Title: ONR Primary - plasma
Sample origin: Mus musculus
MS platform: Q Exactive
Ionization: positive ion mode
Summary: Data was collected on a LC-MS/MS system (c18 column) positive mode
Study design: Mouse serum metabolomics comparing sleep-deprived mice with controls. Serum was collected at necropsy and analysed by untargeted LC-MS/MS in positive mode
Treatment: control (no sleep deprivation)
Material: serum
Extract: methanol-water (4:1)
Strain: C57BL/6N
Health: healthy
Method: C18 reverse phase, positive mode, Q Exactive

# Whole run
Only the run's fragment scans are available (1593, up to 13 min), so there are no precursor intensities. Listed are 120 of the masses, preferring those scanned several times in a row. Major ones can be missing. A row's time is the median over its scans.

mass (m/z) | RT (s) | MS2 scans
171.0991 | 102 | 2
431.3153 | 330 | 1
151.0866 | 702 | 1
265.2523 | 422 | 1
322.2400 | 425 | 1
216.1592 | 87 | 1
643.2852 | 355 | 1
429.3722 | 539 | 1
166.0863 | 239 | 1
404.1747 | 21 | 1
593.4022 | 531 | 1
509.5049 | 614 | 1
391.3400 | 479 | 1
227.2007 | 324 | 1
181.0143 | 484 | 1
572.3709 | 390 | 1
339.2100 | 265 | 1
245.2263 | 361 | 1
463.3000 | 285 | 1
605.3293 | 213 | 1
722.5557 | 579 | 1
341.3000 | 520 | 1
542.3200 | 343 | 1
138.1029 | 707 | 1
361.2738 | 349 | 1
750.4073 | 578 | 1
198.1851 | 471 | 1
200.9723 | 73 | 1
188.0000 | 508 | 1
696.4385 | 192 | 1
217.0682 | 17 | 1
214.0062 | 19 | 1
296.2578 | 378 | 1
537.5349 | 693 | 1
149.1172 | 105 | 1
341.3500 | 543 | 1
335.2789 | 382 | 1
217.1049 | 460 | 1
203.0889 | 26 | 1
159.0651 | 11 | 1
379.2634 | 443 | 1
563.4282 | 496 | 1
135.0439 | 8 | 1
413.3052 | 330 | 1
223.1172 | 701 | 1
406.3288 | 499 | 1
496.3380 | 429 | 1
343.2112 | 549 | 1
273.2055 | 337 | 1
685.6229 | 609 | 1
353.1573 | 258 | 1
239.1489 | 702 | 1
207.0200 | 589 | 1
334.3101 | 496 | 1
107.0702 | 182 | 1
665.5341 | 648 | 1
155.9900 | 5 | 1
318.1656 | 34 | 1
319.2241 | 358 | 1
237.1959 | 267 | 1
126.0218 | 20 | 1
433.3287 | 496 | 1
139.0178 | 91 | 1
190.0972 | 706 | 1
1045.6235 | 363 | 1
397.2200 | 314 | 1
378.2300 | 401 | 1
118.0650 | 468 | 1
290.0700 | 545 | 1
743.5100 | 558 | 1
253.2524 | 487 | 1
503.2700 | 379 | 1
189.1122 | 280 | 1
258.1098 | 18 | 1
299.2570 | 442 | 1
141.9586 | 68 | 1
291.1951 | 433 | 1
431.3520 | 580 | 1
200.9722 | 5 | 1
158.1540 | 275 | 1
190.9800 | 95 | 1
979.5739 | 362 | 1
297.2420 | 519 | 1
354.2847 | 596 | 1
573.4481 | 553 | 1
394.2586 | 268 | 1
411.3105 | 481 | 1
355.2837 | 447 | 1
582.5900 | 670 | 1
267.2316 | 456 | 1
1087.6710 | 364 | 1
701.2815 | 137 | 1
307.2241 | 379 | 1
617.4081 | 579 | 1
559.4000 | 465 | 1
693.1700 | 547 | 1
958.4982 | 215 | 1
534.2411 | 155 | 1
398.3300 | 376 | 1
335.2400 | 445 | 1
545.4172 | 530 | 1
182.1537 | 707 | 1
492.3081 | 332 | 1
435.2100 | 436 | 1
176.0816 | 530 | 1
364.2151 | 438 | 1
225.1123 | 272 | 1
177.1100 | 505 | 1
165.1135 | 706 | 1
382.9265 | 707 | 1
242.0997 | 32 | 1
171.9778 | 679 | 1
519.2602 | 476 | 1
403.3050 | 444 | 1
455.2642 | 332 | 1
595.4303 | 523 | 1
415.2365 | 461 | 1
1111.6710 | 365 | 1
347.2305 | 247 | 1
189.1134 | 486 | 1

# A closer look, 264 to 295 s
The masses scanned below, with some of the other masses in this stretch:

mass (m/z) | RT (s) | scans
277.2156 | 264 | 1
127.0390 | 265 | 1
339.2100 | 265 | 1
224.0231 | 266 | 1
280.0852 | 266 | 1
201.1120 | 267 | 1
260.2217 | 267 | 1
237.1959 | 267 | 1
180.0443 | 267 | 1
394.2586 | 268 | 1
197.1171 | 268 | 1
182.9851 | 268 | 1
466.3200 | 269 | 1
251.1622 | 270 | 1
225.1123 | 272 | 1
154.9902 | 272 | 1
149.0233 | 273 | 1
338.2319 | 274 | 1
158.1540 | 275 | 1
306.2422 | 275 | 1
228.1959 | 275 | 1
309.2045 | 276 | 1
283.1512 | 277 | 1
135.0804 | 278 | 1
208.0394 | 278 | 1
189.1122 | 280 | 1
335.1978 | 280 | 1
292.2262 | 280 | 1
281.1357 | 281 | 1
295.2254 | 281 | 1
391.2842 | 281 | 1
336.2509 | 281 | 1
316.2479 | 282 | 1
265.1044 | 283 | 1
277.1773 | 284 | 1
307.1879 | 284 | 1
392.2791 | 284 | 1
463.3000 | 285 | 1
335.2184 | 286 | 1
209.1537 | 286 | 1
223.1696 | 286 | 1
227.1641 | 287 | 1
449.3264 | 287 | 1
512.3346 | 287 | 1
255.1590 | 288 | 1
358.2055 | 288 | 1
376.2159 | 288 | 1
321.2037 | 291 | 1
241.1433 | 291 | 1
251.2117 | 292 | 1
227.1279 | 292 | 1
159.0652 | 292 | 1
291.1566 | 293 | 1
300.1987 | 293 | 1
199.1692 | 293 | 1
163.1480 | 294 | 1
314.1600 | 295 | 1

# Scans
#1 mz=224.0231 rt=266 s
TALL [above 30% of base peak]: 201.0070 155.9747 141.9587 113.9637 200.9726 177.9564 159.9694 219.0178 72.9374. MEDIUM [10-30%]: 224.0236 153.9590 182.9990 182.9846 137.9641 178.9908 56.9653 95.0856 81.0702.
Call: Reads as inorganic or metal-containing ion. A better scan would help confirm this.

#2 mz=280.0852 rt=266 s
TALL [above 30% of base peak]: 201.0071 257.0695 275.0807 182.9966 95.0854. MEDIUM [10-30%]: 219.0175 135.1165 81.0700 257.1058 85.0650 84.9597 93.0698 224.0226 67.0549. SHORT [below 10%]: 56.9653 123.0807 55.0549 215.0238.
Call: Reads as metal adduct ion.

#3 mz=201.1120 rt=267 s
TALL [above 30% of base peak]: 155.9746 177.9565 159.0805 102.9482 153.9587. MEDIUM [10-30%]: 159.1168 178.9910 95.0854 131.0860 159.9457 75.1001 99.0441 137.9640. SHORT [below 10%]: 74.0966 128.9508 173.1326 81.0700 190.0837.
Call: Likely formula C10H16O4 ([M+H]+, ion C10H17O4+). Much of the strong signal is not assigned to this ion.

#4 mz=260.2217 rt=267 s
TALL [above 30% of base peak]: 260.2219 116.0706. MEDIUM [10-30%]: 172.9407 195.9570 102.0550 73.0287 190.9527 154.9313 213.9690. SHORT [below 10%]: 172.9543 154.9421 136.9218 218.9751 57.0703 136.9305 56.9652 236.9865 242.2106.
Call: Likely CCCCCCCCCCNC(C(=O)O)C(C)O or a close isomer (C14H29NO3, [M+H]+).

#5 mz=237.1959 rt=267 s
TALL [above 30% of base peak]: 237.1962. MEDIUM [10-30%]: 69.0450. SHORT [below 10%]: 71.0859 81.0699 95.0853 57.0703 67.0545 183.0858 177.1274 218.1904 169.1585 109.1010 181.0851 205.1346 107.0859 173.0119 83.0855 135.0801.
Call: Likely formula C14H24N2O ([M+H]+, ion C14H25N2O+).
Peak assignments: 57.0703 C4H9+ | 67.0545 C5H7+ | 69.0450 C3H5N2+ | 71.0859 C5H11+ | 81.0699 C6H9+ | 83.0855 C6H11+ | 95.0853 C7H11+ | 107.0859 C8H11+ | 109.1010 C8H13+ | 135.0801 C9H11O+ | 169.1585 C11H21O+ | 177.1274 C12H17O+ | 237.1962 precursor
Chance of each structure for C14H24N2O [M+H]+: CCCCCCCCC(=O)CCn1ccnc1 (in silico): 19% | not listed: 81%

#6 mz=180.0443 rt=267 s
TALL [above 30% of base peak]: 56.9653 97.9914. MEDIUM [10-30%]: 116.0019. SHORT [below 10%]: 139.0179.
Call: Reads as calcium adduct ion (CaC6H10N3O+).

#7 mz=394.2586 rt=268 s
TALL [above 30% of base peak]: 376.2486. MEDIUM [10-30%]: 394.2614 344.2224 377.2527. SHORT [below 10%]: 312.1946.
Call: Likely formula C22H35NO5 ([M+H]+, ion C22H36NO5+).
Peak assignments: 312.1946 C20H26NO2+ | 344.2224 C21H30NO3+ | 376.2486 C22H34NO4+ | 394.2614 precursor

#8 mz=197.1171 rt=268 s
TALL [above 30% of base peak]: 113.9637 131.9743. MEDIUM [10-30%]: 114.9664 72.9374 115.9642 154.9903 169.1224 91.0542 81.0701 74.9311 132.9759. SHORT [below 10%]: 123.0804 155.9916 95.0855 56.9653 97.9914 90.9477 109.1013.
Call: Best ion formula, uncertain: C11H17O3+. The call may need more than this one scan. Much of the strong signal is not assigned to this ion.

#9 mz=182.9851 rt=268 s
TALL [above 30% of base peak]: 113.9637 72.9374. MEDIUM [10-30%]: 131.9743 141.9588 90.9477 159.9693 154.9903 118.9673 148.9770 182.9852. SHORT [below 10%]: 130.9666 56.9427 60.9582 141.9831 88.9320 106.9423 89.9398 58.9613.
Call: Reads as inorganic or metal-containing ion.

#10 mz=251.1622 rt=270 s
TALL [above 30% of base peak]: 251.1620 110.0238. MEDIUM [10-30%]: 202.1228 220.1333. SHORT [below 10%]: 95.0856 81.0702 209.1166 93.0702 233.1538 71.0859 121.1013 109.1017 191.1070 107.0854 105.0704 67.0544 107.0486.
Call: Precursor loses C3H6 to 209.1166. Fragments with one fitting formula: 109.1017 C8H13+, 107.0854 C8H11+, 95.0856 C7H11+, 81.0702 C6H9+, 71.0859 C5H11+, 67.0544 C5H7+. Formula: undetermined. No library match.

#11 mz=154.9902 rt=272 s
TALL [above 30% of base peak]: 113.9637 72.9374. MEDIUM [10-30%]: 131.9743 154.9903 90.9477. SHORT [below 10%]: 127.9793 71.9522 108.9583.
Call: Reads as inorganic or metal-containing ion.

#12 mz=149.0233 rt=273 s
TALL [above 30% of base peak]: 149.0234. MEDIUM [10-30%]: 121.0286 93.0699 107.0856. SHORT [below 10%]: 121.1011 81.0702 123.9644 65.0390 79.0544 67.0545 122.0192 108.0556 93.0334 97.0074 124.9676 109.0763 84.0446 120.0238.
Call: Composition C8H5O3+; not identified further.

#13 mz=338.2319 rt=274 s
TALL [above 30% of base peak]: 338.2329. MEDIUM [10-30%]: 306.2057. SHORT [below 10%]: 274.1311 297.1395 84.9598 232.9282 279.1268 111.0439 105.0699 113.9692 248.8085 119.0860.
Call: Best ion formula, uncertain: C19H32NO4+.
Peak assignments: 105.0699 C8H9+ | 111.0439 C6H7O2+ | 119.0860 C9H11+ | 306.2057 C18H28NO3+ | 338.2329 precursor

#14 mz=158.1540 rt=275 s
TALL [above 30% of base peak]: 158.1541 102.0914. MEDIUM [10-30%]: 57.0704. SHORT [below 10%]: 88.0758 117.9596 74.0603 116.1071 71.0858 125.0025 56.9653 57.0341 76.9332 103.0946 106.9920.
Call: Likely formula C9H19NO ([M+H]+, ion C9H20NO+).
Peak assignments: 57.0704 C4H9+ | 74.0603 C3H8NO+ | 88.0758 C4H10NO+ | 102.0914 C5H12NO+ | 116.1071 C6H14NO+ | 158.1541 precursor

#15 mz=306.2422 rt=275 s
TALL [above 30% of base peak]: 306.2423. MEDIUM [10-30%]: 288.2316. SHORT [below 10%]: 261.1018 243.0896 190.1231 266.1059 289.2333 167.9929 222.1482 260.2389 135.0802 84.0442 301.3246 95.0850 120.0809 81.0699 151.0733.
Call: Best ion formula, uncertain: C19H32NO2+.
Peak assignments: 190.1231 C12H16NO+ | 288.2316 C19H30NO+ | 306.2423 precursor

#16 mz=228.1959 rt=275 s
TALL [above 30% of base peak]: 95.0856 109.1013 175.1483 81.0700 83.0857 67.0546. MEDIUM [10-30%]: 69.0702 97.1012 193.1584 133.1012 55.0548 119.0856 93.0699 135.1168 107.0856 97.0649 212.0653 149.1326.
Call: Composition C13H26NO2+; not identified further. Class: Fatty Acyls.
Peak assignments: 55.0548 C4H7+ | 67.0546 C5H7+ | 69.0702 C5H9+ | 81.0700 C6H9+ | 83.0857 C6H11+ | 93.0699 C7H9+ | 95.0856 C7H11+ | 97.0649 C6H9O+ | 97.1012 C7H13+ | 107.0856 C8H11+ | 109.1013 C8H13+ | 119.0856 C9H11+ | 133.1012 C10H13+ | 135.1168 C10H15+ | 149.1326 C11H17+ | 175.1483 C13H19+ | 193.1584 C13H21O+

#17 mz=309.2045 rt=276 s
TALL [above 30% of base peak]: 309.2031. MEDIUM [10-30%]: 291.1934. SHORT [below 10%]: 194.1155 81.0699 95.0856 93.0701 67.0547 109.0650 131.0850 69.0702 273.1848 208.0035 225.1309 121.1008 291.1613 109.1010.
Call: Precursor loses H2O to 291.1934, 2 H2O to 273.1848. Fragments with one fitting formula: 131.0850 C10H11+, 121.1008 C9H13+, 109.1010 C8H13+, 109.0650 C7H9O+, 95.0856 C7H11+, 93.0701 C7H9+, 81.0699 C6H9+, 69.0702 C5H9+, 67.0547 C5H7+. Formula: undetermined. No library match.

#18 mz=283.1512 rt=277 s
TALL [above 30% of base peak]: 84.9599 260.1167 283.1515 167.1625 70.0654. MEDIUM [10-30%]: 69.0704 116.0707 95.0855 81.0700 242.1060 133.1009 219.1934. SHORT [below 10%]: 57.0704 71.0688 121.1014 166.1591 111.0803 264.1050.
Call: Fragments with one fitting formula: 133.1009 C10H13+, 121.1014 C9H13+, 116.0707 C5H10NO2+, 111.0803 C7H11O+, 95.0855 C7H11+, 81.0700 C6H9+, 70.0654 C4H8N+, 69.0704 C5H9+, 57.0704 C4H9+. Often a marker: 70.0654 (proline immonium); isomers are possible. Formula: undetermined. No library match.

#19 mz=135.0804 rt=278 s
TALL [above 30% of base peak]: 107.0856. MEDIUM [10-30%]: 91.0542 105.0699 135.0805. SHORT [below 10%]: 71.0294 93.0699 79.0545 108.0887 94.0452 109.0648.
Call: Likely formula C9H10O ([M+H]+, ion C9H11O+).
Peak assignments: 79.0545 C6H7+ | 91.0542 C7H7+ | 93.0699 C7H9+ | 105.0699 C8H9+ | 107.0856 C8H11+ | 135.0805 precursor
Chance of each structure for C9H10O [M+H]+: 3,4-Dimethylbenzaldehyde, Cc1ccc(C=O)cc1C: 15% | 2,4-Dimethylbenzaldehyde, Cc1ccc(C=O)c(C)c1: 7% | 3,5-Dimethylbenzaldehyde, Cc1cc(C)cc(C=O)c1: 4% | not listed: 74%

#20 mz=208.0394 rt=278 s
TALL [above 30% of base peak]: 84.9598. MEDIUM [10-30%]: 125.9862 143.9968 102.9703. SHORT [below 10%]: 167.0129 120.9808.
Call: Reads as calcium adduct ion (CaC7H10N3O2+).

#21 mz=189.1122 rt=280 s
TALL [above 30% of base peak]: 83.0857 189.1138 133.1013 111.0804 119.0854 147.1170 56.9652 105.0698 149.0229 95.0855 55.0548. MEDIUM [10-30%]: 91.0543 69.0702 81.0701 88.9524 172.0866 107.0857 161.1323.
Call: Precursor loses NH3 to 172.0866. Fragments with one fitting formula: 172.0866 C10H10N3+, 111.0804 C7H11O+, 95.0855 C7H11+, 83.0857 C6H11+, 81.0701 C6H9+, 69.0702 C5H9+, 55.0548 C4H7+. Formula: undetermined. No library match.

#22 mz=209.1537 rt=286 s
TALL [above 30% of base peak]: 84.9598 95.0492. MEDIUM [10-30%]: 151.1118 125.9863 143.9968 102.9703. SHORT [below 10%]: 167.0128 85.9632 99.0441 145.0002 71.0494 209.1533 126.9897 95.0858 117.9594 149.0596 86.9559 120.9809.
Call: Composition C13H21O2+; not identified further. A better scan would help confirm this. Much of the strong signal is not assigned to this ion.

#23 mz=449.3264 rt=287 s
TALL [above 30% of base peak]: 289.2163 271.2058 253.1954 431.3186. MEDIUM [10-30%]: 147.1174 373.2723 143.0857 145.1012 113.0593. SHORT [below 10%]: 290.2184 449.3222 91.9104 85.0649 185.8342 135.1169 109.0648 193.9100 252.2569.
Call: Likely formula C27H44O5 ([M+H]+, ion C27H45O5+). Class: Steroids and steroid derivatives.
Peak assignments: 85.0649 C5H9O+ | 109.0648 C7H9O+ | 113.0593 C6H9O2+ | 135.1169 C10H15+ | 143.0857 C11H11+ | 145.1012 C11H13+ | 147.1174 C11H15+ | 271.2058 C19H27O+ | 289.2163 C19H29O2+ | 373.2723 C24H37O3+ | 449.3222 precursor

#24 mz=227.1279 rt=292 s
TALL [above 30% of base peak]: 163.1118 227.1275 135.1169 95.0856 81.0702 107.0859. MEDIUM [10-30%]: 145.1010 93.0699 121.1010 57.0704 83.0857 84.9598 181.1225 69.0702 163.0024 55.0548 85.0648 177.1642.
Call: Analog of Dodecanedioic acid (O=C(O)CCCCCCCCCCC(=O)O); mass difference -4.0313, -H4. So [M+H]+ of C12H18O4. The link is tentative.
Peak assignments: 55.0548 C4H7+ | 57.0704 C4H9+ | 69.0702 C5H9+ | 81.0702 C6H9+ | 83.0857 C6H11+ | 85.0648 C5H9O+ | 93.0699 C7H9+ | 95.0856 C7H11+ | 107.0859 C8H11+ | 121.1010 C9H13+ | 135.1169 C10H15+ | 145.1010 C11H13+ | 163.1118 C11H15O+ | 181.1225 C11H17O2+ | 227.1275 precursor

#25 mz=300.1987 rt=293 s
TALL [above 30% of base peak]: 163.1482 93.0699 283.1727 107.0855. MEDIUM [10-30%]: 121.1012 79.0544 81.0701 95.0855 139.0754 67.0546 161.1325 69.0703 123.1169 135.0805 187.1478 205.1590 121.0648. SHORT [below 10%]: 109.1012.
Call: Composition C16H30NO2S+; not identified further.
Peak assignments: 67.0546 C5H7+ | 69.0703 C5H9+ | 79.0544 C6H7+ | 81.0701 C6H9+ | 93.0699 C7H9+ | 95.0855 C7H11+ | 107.0855 C8H11+ | 109.1012 C8H13+ | 121.0648 C8H9O+ | 121.1012 C9H13+ | 123.1169 C9H15+ | 135.0805 C9H11O+ | 139.0754 C8H11O2+ | 161.1325 C12H17+ | 163.1482 C12H19+ | 187.1478 C14H19+ | 205.1590 C14H21O+ | 283.1727 C16H27O2S+

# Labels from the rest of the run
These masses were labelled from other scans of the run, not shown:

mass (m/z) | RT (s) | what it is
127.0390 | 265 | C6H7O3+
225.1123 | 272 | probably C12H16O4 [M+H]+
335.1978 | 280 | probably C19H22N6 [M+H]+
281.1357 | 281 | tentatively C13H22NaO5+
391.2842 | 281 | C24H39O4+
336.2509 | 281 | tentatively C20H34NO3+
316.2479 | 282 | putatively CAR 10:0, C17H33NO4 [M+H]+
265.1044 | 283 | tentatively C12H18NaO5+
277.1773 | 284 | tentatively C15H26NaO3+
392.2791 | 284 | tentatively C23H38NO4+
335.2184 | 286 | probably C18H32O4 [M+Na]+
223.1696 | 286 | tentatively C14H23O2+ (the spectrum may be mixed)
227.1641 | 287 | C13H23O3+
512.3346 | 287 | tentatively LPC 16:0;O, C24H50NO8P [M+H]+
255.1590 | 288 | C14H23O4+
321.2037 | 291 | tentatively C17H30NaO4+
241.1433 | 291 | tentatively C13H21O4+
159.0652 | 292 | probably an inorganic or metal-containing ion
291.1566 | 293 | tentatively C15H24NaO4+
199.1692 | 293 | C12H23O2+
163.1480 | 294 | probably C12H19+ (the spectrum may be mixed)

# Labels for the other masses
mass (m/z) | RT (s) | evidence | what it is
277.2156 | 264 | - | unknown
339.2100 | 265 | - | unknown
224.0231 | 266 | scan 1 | probably an inorganic or metal-containing ion
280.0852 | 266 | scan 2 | probably a metal adduct ion
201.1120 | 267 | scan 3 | probably C10H16O4 [M+H]+ (the spectrum may be mixed)
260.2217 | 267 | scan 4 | likely CCCCCCCCCCNC(C(=O)O)C(C)O or an isomer, C14H29NO3 [M+H]+
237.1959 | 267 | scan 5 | probably C14H24N2O [M+H]+
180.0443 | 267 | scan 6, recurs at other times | probably a calcium adduct ion (perhaps background, or a peak's tail)
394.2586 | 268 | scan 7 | probably C22H35NO5 [M+H]+
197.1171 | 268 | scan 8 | tentatively C11H17O3+ (the spectrum may be mixed)
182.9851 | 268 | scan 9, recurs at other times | probably an inorganic or metal-containing ion (perhaps background, or a peak's tail)
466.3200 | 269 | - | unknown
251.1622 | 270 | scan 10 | unknown
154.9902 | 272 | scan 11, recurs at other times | probably an inorganic or metal-containing ion (perhaps background, or a peak's tail)
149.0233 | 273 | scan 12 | probably C8H5O3+
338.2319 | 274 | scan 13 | tentatively C19H32NO4+
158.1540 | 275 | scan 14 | probably C9H19NO [M+H]+
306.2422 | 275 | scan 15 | tentatively C19H32NO2+
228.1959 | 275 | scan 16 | C13H26NO2+
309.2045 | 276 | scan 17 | unknown
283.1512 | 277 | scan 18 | unknown
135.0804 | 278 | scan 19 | probably C9H10O [M+H]+
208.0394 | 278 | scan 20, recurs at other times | probably a calcium adduct ion (perhaps background, or a peak's tail)
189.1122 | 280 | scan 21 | unknown
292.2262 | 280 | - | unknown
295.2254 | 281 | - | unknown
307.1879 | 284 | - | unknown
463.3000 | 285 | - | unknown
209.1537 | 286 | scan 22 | probably C13H21O2+ (the spectrum may be mixed)
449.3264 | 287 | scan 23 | probably C27H44O5 [M+H]+
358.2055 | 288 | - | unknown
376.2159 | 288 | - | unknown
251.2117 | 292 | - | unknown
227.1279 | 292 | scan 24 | probably C12H18O4 [M+H]+
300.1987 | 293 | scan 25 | C16H30NO2S+
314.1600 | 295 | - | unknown